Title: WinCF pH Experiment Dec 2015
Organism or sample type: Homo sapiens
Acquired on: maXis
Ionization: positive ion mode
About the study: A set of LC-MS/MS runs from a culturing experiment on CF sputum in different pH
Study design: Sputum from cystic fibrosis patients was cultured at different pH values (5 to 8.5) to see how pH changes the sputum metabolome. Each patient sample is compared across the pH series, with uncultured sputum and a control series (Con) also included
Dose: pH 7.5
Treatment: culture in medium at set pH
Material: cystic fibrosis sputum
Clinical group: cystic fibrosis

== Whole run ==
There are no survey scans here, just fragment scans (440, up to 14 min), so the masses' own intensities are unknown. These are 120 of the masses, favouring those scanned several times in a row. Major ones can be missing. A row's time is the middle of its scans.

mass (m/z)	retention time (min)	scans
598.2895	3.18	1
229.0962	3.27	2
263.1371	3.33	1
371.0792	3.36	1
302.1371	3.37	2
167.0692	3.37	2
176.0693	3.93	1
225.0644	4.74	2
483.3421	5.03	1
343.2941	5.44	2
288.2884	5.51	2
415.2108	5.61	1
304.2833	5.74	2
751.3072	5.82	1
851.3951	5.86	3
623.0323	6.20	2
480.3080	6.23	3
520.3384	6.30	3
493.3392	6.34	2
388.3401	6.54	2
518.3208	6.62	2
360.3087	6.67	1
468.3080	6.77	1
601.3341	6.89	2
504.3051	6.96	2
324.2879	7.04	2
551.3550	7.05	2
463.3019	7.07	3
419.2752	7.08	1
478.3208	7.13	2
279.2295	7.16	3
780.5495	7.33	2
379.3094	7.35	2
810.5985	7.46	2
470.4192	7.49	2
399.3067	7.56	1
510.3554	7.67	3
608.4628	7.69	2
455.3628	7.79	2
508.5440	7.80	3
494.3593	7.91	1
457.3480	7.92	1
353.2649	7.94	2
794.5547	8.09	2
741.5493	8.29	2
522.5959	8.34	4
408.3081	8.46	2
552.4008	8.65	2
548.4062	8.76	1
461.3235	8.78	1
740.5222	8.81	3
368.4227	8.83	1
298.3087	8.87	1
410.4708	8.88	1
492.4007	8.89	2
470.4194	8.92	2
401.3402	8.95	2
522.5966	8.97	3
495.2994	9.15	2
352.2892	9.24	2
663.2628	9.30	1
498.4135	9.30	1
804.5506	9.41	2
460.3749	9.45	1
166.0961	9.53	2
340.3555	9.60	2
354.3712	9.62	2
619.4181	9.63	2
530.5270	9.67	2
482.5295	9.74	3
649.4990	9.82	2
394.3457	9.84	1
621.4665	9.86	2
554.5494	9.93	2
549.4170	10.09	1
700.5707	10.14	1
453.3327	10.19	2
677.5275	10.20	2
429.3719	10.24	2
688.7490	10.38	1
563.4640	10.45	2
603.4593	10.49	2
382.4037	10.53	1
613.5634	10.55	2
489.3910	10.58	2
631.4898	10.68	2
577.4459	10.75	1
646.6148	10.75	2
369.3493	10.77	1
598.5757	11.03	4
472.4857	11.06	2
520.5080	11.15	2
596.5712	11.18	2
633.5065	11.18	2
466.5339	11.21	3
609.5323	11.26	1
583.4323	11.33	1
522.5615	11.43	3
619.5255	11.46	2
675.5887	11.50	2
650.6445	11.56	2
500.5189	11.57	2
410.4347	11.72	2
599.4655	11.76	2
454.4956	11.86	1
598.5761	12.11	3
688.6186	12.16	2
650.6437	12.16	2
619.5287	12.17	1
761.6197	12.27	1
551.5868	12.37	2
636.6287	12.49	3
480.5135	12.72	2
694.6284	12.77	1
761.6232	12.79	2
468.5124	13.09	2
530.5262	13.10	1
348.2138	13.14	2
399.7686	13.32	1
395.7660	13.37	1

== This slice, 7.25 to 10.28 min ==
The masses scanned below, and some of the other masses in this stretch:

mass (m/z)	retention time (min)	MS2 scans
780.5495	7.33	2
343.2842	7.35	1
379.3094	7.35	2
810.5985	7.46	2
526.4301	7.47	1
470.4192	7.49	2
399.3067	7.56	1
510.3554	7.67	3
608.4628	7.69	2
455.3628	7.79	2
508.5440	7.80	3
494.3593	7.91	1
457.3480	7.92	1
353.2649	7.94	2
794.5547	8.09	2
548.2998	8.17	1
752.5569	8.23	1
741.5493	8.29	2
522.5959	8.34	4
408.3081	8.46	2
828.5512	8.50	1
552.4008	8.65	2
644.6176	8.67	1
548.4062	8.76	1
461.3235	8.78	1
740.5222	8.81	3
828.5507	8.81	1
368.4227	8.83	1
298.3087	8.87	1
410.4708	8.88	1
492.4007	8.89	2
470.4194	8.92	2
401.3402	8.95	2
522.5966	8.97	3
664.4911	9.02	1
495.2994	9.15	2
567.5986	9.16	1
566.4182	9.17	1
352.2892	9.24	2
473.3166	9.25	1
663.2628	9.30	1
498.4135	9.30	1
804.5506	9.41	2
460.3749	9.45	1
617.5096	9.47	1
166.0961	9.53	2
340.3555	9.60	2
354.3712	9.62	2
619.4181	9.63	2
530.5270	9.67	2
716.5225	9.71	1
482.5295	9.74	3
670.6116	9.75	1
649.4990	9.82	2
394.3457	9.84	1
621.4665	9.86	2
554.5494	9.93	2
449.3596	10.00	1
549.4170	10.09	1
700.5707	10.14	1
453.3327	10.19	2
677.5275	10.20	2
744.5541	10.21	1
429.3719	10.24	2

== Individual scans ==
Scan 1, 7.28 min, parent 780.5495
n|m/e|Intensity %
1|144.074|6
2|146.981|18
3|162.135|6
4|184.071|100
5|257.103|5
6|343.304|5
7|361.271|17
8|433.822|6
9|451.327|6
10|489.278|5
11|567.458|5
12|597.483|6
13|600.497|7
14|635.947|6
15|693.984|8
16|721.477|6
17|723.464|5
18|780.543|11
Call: Ion formula C44H79NO8P+; adduct and structure open. Likely class: Glycerophospholipids.
Peak formulas, by exact mass: m/z 361.271 C23H37O3+; m/z 600.497 C38H66NO4+; m/z 721.477 C41H70O8P+ (loss of C3H9N); m/z 780.543 C44H79NO8P+ (precursor)

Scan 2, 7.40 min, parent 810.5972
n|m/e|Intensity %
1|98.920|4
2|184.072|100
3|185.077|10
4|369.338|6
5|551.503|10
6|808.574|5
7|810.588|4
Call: Likely the lipid PC 38:4 (C46H84NO8P, [M+H]+).
Peak formulas, by exact mass: m/z 184.072 C5H15NO4P+; m/z 551.503 C35H67O4+; m/z 810.588 C46H85NO8P+ (precursor)

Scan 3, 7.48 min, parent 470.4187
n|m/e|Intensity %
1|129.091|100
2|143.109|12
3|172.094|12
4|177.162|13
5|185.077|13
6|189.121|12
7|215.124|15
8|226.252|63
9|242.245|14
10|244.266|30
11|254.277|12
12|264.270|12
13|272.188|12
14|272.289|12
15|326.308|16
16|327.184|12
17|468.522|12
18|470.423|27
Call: Best ion formula, uncertain: C28H56NO4+.

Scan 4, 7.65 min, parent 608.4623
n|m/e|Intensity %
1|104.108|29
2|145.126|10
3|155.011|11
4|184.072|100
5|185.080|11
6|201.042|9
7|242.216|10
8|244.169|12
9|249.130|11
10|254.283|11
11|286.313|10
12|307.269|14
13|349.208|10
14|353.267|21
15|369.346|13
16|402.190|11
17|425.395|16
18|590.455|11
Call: Level 3: LPC 24:0 | C32H66NO7P | [M+H]+.
Peak formulas, by exact mass: m/z 184.072 C5H15NO4P+; m/z 185.080 C9H13O4+; m/z 244.169 C16H22NO+; m/z 254.283 C17H36N+; m/z 425.395 C27H53O3+; m/z 590.455 C32H65NO6P+ (loss of H2O)

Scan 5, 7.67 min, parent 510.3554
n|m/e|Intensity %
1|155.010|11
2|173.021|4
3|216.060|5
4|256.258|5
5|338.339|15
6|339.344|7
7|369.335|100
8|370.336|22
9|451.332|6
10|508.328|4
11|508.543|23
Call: Level 3: LPE 20:0 | C25H52NO7P | [M+H]+.
Peak formulas, by exact mass: m/z 155.010 C3H8O5P+; m/z 173.021 C3H10O6P+; m/z 338.339 C22H44NO+; m/z 369.335 C23H45O3+

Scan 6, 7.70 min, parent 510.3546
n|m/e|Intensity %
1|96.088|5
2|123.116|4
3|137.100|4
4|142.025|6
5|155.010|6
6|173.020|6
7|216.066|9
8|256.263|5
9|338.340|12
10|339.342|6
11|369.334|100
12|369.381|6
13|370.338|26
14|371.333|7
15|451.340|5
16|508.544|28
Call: lysophosphatidylethanolamine; LPE 20:0; C25H52NO7P; [M+H]+.
Peak formulas, by exact mass: m/z 123.116 C9H15+; m/z 142.025 C2H9NO4P+; m/z 155.010 C3H8O5P+; m/z 173.020 C3H10O6P+; m/z 256.263 C16H34NO+; m/z 338.340 C22H44NO+; m/z 369.334 C23H45O3+

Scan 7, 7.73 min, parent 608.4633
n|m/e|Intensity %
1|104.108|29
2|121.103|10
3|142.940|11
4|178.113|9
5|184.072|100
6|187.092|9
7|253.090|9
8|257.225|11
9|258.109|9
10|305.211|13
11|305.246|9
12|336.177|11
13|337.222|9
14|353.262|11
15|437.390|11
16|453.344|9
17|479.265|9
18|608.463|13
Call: LPC 24:0, C32H66NO7P, [M+H]+; lysophosphatidylcholine by its class-specific fragments.
Peak formulas, by exact mass: m/z 104.108 C5H14NO+; m/z 184.072 C5H15NO4P+; m/z 257.225 C19H29+; m/z 258.109 C8H21NO6P+; m/z 305.211 C19H29O3+; m/z 305.246 C20H33O2+; m/z 608.463 C32H67NO7P+ (precursor)

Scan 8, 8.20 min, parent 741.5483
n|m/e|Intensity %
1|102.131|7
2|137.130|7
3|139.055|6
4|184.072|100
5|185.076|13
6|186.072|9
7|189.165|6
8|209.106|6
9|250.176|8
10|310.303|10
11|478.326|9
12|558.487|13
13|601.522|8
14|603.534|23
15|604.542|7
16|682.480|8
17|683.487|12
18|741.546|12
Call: Likely the lipid SM 36:4;O3 (C41H77N2O7P, [M+H]+).
Peak formulas, by exact mass: m/z 184.072 C5H15NO4P+; m/z 209.106 C14H13N2+; m/z 478.326 C24H49NO6P+; m/z 558.487 C36H64NO3+; m/z 604.542 C35H75NO4P+; m/z 682.480 C38H69NO7P+ (loss of C3H9N); m/z 683.487 C38H70NO7P+•; m/z 741.546 C41H78N2O7P+ (precursor)

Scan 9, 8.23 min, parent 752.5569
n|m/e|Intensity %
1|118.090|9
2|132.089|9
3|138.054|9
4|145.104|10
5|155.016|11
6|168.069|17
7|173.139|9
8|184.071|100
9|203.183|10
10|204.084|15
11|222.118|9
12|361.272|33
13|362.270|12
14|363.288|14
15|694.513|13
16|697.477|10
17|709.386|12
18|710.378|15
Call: Best ion formula, uncertain: C43H79NO7P+. Likely class: Glycerophospholipids.
Peak formulas, by exact mass: m/z 138.054 C7H8NO2+; m/z 184.071 C5H15NO4P+; m/z 361.272 C23H37O3+; m/z 363.288 C23H39O3+; m/z 694.513 C40H73NO6P+ (loss of C3H6O)

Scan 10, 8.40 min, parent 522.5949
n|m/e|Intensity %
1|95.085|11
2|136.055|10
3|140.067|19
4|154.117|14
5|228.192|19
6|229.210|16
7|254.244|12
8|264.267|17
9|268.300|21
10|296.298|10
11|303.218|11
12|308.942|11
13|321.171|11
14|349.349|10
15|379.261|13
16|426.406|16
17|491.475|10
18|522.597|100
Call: Best ion formula, uncertain: C36H76N+. Much of the strong signal is not assigned to this ion.

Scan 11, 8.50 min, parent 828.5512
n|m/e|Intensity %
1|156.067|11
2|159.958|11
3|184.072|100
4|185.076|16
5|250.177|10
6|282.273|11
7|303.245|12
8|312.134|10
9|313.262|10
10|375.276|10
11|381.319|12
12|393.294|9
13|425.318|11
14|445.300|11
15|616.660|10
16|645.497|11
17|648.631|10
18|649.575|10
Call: Level 3: PC 40:9 | C48H78NO8P | [M+H]+. Sum composition; the individual chains are not resolved.
Peak formulas, by exact mass: m/z 184.072 C5H15NO4P+; m/z 312.134 C15H23NO4P+; m/z 375.276 C23H37NO3+•

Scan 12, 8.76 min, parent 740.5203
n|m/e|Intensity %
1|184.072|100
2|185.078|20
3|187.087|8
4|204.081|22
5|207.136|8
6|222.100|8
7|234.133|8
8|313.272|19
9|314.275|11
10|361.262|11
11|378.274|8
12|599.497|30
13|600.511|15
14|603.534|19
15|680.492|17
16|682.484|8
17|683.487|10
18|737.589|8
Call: Best ion formula, uncertain: C41H75NO8P+. Likely class: Glycerophospholipids.
Peak formulas, by exact mass: m/z 184.072 C5H15NO4P+; m/z 204.081 C15H10N+; m/z 207.136 C13H19O2+; m/z 234.133 C10H20NO5+; m/z 313.272 C19H37O3+; m/z 378.274 C19H41NO4P+; m/z 599.497 C39H67O4+; m/z 600.511 C35H71NO4P+; m/z 603.534 C39H71O4+

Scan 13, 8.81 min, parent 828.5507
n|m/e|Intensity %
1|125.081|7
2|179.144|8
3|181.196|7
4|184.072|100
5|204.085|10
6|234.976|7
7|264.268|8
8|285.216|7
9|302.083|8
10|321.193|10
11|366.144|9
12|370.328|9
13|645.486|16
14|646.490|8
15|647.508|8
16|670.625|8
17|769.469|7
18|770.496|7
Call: Best ion formula, uncertain: C48H79NO8P+. Likely class: Glycerophospholipids.
Peak formulas, by exact mass: m/z 181.196 C13H25+; m/z 184.072 C5H15NO4P+; m/z 204.085 C8H14NO5+; m/z 264.268 C18H34N+; m/z 366.144 C18H25NO5P+; m/z 370.328 C22H44NO3+

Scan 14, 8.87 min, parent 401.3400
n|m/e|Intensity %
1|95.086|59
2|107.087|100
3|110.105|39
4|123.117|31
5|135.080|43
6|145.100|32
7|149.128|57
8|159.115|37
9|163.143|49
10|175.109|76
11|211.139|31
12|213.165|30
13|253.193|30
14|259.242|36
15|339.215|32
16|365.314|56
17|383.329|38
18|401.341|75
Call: Ion formula C27H45O2+; adduct and structure open. Much of the strong signal is not assigned to this ion.

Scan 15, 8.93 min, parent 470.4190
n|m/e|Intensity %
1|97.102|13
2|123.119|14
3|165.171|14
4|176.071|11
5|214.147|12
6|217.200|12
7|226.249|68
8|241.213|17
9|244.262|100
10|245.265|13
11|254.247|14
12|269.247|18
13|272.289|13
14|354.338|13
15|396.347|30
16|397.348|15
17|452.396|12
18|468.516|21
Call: Best ion formula, uncertain: C28H56NO4+. Much of the strong signal is not assigned to this ion.

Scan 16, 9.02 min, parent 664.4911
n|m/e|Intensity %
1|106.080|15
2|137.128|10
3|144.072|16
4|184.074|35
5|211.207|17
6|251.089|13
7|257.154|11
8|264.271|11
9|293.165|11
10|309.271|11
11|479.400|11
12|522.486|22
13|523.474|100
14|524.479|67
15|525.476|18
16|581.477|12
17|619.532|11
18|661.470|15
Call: Best ion formula, uncertain: C35H71NO8P+. A better scan would help confirm this.

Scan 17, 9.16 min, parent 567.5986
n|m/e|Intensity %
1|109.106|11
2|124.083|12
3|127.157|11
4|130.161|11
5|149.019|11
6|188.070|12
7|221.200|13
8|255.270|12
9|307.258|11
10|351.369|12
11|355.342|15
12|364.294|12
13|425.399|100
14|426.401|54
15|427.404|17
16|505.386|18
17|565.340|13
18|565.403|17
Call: Unassigned.

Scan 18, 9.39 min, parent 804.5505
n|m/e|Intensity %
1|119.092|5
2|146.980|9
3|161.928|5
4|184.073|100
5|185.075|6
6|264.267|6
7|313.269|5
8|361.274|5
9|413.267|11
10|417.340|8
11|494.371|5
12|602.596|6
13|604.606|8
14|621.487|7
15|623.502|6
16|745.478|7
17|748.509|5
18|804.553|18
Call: Ion C46H79NO8P+, likely [M+H]+ of C46H78NO8P; structure open. Likely class: Glycerophospholipids.
Peak formulas, by exact mass: m/z 184.073 C5H15NO4P+; m/z 264.267 C18H34N+; m/z 745.478 C43H70O8P+ (loss of C3H9N); m/z 804.553 C46H79NO8P+ (precursor)

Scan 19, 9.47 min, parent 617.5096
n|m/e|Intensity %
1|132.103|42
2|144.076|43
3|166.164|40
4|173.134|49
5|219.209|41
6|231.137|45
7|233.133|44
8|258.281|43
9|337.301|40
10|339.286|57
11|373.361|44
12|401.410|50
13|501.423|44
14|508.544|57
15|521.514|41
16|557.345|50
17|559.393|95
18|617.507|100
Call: Best ion formula, uncertain: C39H69O5+. Much of the strong signal is not assigned to this ion.

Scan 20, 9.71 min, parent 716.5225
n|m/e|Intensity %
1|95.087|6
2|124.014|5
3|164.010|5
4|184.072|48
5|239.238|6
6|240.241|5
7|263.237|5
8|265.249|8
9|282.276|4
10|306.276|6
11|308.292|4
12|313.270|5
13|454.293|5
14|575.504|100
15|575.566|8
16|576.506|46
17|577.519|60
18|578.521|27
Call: Ion formula C39H75NO8P+; adduct and structure open. Likely class: Glycerophospholipids.
Peak formulas, by exact mass: m/z 124.014 C2H7NO3P+; m/z 164.010 C4H7NO4P+; m/z 184.072 C5H15NO4P+; m/z 263.237 C18H31O+; m/z 282.276 C18H36NO+; m/z 306.276 C20H36NO+; m/z 308.292 C20H38NO+; m/z 454.293 C21H45NO7P+; m/z 575.504 C37H67O4+; m/z 577.519 C37H69O4+

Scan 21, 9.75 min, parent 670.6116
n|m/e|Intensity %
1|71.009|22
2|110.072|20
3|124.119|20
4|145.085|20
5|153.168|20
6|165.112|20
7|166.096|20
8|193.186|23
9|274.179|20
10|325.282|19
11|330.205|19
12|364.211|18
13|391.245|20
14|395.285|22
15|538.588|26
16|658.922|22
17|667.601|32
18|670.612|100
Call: Best ion formula, uncertain: C42H81NNaO3+. Another ion of the same compound would help confirm this. Much of the strong signal is not assigned to this ion.

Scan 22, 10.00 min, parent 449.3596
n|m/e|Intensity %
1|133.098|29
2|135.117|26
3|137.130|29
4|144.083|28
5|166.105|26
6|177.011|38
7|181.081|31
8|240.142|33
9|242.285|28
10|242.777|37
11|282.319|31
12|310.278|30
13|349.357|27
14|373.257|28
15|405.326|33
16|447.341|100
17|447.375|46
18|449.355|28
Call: Best ion formula, uncertain: C28H49O4+. Much of the strong signal is not assigned to this ion.

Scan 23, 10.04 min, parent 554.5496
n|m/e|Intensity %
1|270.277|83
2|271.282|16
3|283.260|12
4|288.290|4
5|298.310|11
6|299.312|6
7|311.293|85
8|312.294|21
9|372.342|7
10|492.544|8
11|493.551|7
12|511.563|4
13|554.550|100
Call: Tentative formulas, best first: C35H72NO3+ 0.61. If right, neutral C35H71NO3, [M+H]+. If C35H72NO3+: fragments: 311.293 C20H39O2+, 298.310 C19H40NO+, 288.290 C17H38NO2+, 283.260 C18H35O2+, 270.277 C17H36NO+.

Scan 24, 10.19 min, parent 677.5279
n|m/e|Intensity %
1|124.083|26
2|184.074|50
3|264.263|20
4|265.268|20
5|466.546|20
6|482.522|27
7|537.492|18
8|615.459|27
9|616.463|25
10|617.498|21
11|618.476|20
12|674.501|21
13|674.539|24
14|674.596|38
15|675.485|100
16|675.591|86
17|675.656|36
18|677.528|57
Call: No annotation.

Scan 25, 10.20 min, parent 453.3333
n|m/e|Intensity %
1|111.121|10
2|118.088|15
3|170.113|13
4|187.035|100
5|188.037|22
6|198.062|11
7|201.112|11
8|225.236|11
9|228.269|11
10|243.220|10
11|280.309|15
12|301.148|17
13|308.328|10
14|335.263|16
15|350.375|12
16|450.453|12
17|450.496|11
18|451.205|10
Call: Best ion formula, uncertain: C30H45O3+. A better scan would help confirm this. Much of the strong signal is not assigned to this ion.

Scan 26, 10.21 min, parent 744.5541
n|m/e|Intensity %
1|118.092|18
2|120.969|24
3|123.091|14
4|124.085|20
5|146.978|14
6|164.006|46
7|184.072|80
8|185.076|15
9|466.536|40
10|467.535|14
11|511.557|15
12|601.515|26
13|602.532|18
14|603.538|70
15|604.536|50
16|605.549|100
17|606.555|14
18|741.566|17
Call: Neutral losses: C2H8NO4P to 603.538. Small ions: 123.091 C7H11N2+.

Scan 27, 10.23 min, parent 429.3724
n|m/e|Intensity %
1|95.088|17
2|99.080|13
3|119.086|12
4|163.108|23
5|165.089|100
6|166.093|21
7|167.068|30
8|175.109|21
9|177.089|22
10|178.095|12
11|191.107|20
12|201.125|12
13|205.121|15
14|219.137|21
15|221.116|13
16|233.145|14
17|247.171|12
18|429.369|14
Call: Ion formula C29H49O2+; adduct and structure open. A better scan would help confirm this. Much of the strong signal is not assigned to this ion.

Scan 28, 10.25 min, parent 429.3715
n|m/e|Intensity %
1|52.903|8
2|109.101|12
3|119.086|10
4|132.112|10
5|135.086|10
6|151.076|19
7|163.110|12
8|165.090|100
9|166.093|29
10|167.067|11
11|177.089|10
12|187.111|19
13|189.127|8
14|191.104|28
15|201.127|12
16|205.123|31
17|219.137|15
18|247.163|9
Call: Ion formula C29H49O2+; adduct and structure open.
Peak formulas, by exact mass: m/z 109.101 C8H13+; m/z 163.110 C11H15O+; m/z 165.090 C10H13O2+; m/z 177.089 C11H13O2+; m/z 187.111 C13H15O+; m/z 189.127 C13H17O+; m/z 201.127 C14H17O+; m/z 219.137 C14H19O2+

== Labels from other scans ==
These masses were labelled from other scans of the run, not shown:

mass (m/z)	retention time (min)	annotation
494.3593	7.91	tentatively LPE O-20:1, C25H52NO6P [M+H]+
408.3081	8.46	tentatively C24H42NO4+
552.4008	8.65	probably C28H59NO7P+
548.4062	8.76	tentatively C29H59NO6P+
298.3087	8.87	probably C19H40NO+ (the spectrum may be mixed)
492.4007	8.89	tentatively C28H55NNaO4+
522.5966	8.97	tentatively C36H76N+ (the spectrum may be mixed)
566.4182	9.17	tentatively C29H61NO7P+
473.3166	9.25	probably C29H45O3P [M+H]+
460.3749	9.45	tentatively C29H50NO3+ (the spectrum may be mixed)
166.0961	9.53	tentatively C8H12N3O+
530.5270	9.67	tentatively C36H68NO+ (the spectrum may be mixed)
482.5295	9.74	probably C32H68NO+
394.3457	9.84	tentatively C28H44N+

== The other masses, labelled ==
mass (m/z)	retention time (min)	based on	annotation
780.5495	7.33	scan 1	C44H79NO8P+
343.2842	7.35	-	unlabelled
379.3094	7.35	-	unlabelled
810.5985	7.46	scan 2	likely PC 38:4, C46H84NO8P [M+H]+
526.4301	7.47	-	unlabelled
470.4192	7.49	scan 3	tentatively C28H56NO4+
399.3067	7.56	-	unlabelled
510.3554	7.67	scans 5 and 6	LPE 20:0, C25H52NO7P [M+H]+
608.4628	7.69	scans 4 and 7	LPC 24:0, C32H66NO7P [M+H]+
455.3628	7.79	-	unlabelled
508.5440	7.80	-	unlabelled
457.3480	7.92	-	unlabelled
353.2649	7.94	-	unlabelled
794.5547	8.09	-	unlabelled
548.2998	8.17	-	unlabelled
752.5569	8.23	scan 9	tentatively C43H79NO7P+
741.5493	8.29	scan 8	likely SM 36:4;O3, C41H77N2O7P [M+H]+
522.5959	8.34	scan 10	tentatively C36H76N+ (the spectrum may be mixed)
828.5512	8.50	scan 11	PC 40:9, C48H78NO8P [M+H]+
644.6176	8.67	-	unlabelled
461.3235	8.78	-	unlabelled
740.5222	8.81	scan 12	tentatively C41H75NO8P+
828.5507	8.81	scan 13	tentatively C48H79NO8P+
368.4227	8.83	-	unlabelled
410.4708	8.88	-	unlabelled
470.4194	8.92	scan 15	tentatively C28H56NO4+ (the spectrum may be mixed)
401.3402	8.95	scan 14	probably C27H45O2+ (the spectrum may be mixed)
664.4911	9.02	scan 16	tentatively C35H71NO8P+
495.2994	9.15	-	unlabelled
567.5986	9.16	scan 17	unlabelled
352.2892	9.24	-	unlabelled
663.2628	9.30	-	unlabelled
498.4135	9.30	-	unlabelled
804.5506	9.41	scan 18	probably C46H78NO8P [M+H]+
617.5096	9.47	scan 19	tentatively C39H69O5+ (the spectrum may be mixed)
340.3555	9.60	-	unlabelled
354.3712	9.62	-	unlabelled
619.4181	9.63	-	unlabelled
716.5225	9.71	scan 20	C39H75NO8P+
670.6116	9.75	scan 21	tentatively C42H81NNaO3+ (the spectrum may be mixed)
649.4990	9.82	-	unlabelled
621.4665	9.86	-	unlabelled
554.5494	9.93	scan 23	unlabelled
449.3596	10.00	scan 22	tentatively C28H49O4+ (the spectrum may be mixed)
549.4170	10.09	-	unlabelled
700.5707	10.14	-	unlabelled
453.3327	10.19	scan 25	tentatively C30H45O3+ (the spectrum may be mixed)
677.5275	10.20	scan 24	unlabelled
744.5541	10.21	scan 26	unlabelled
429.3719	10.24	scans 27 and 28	probably C29H49O2+ (the spectrum may be mixed)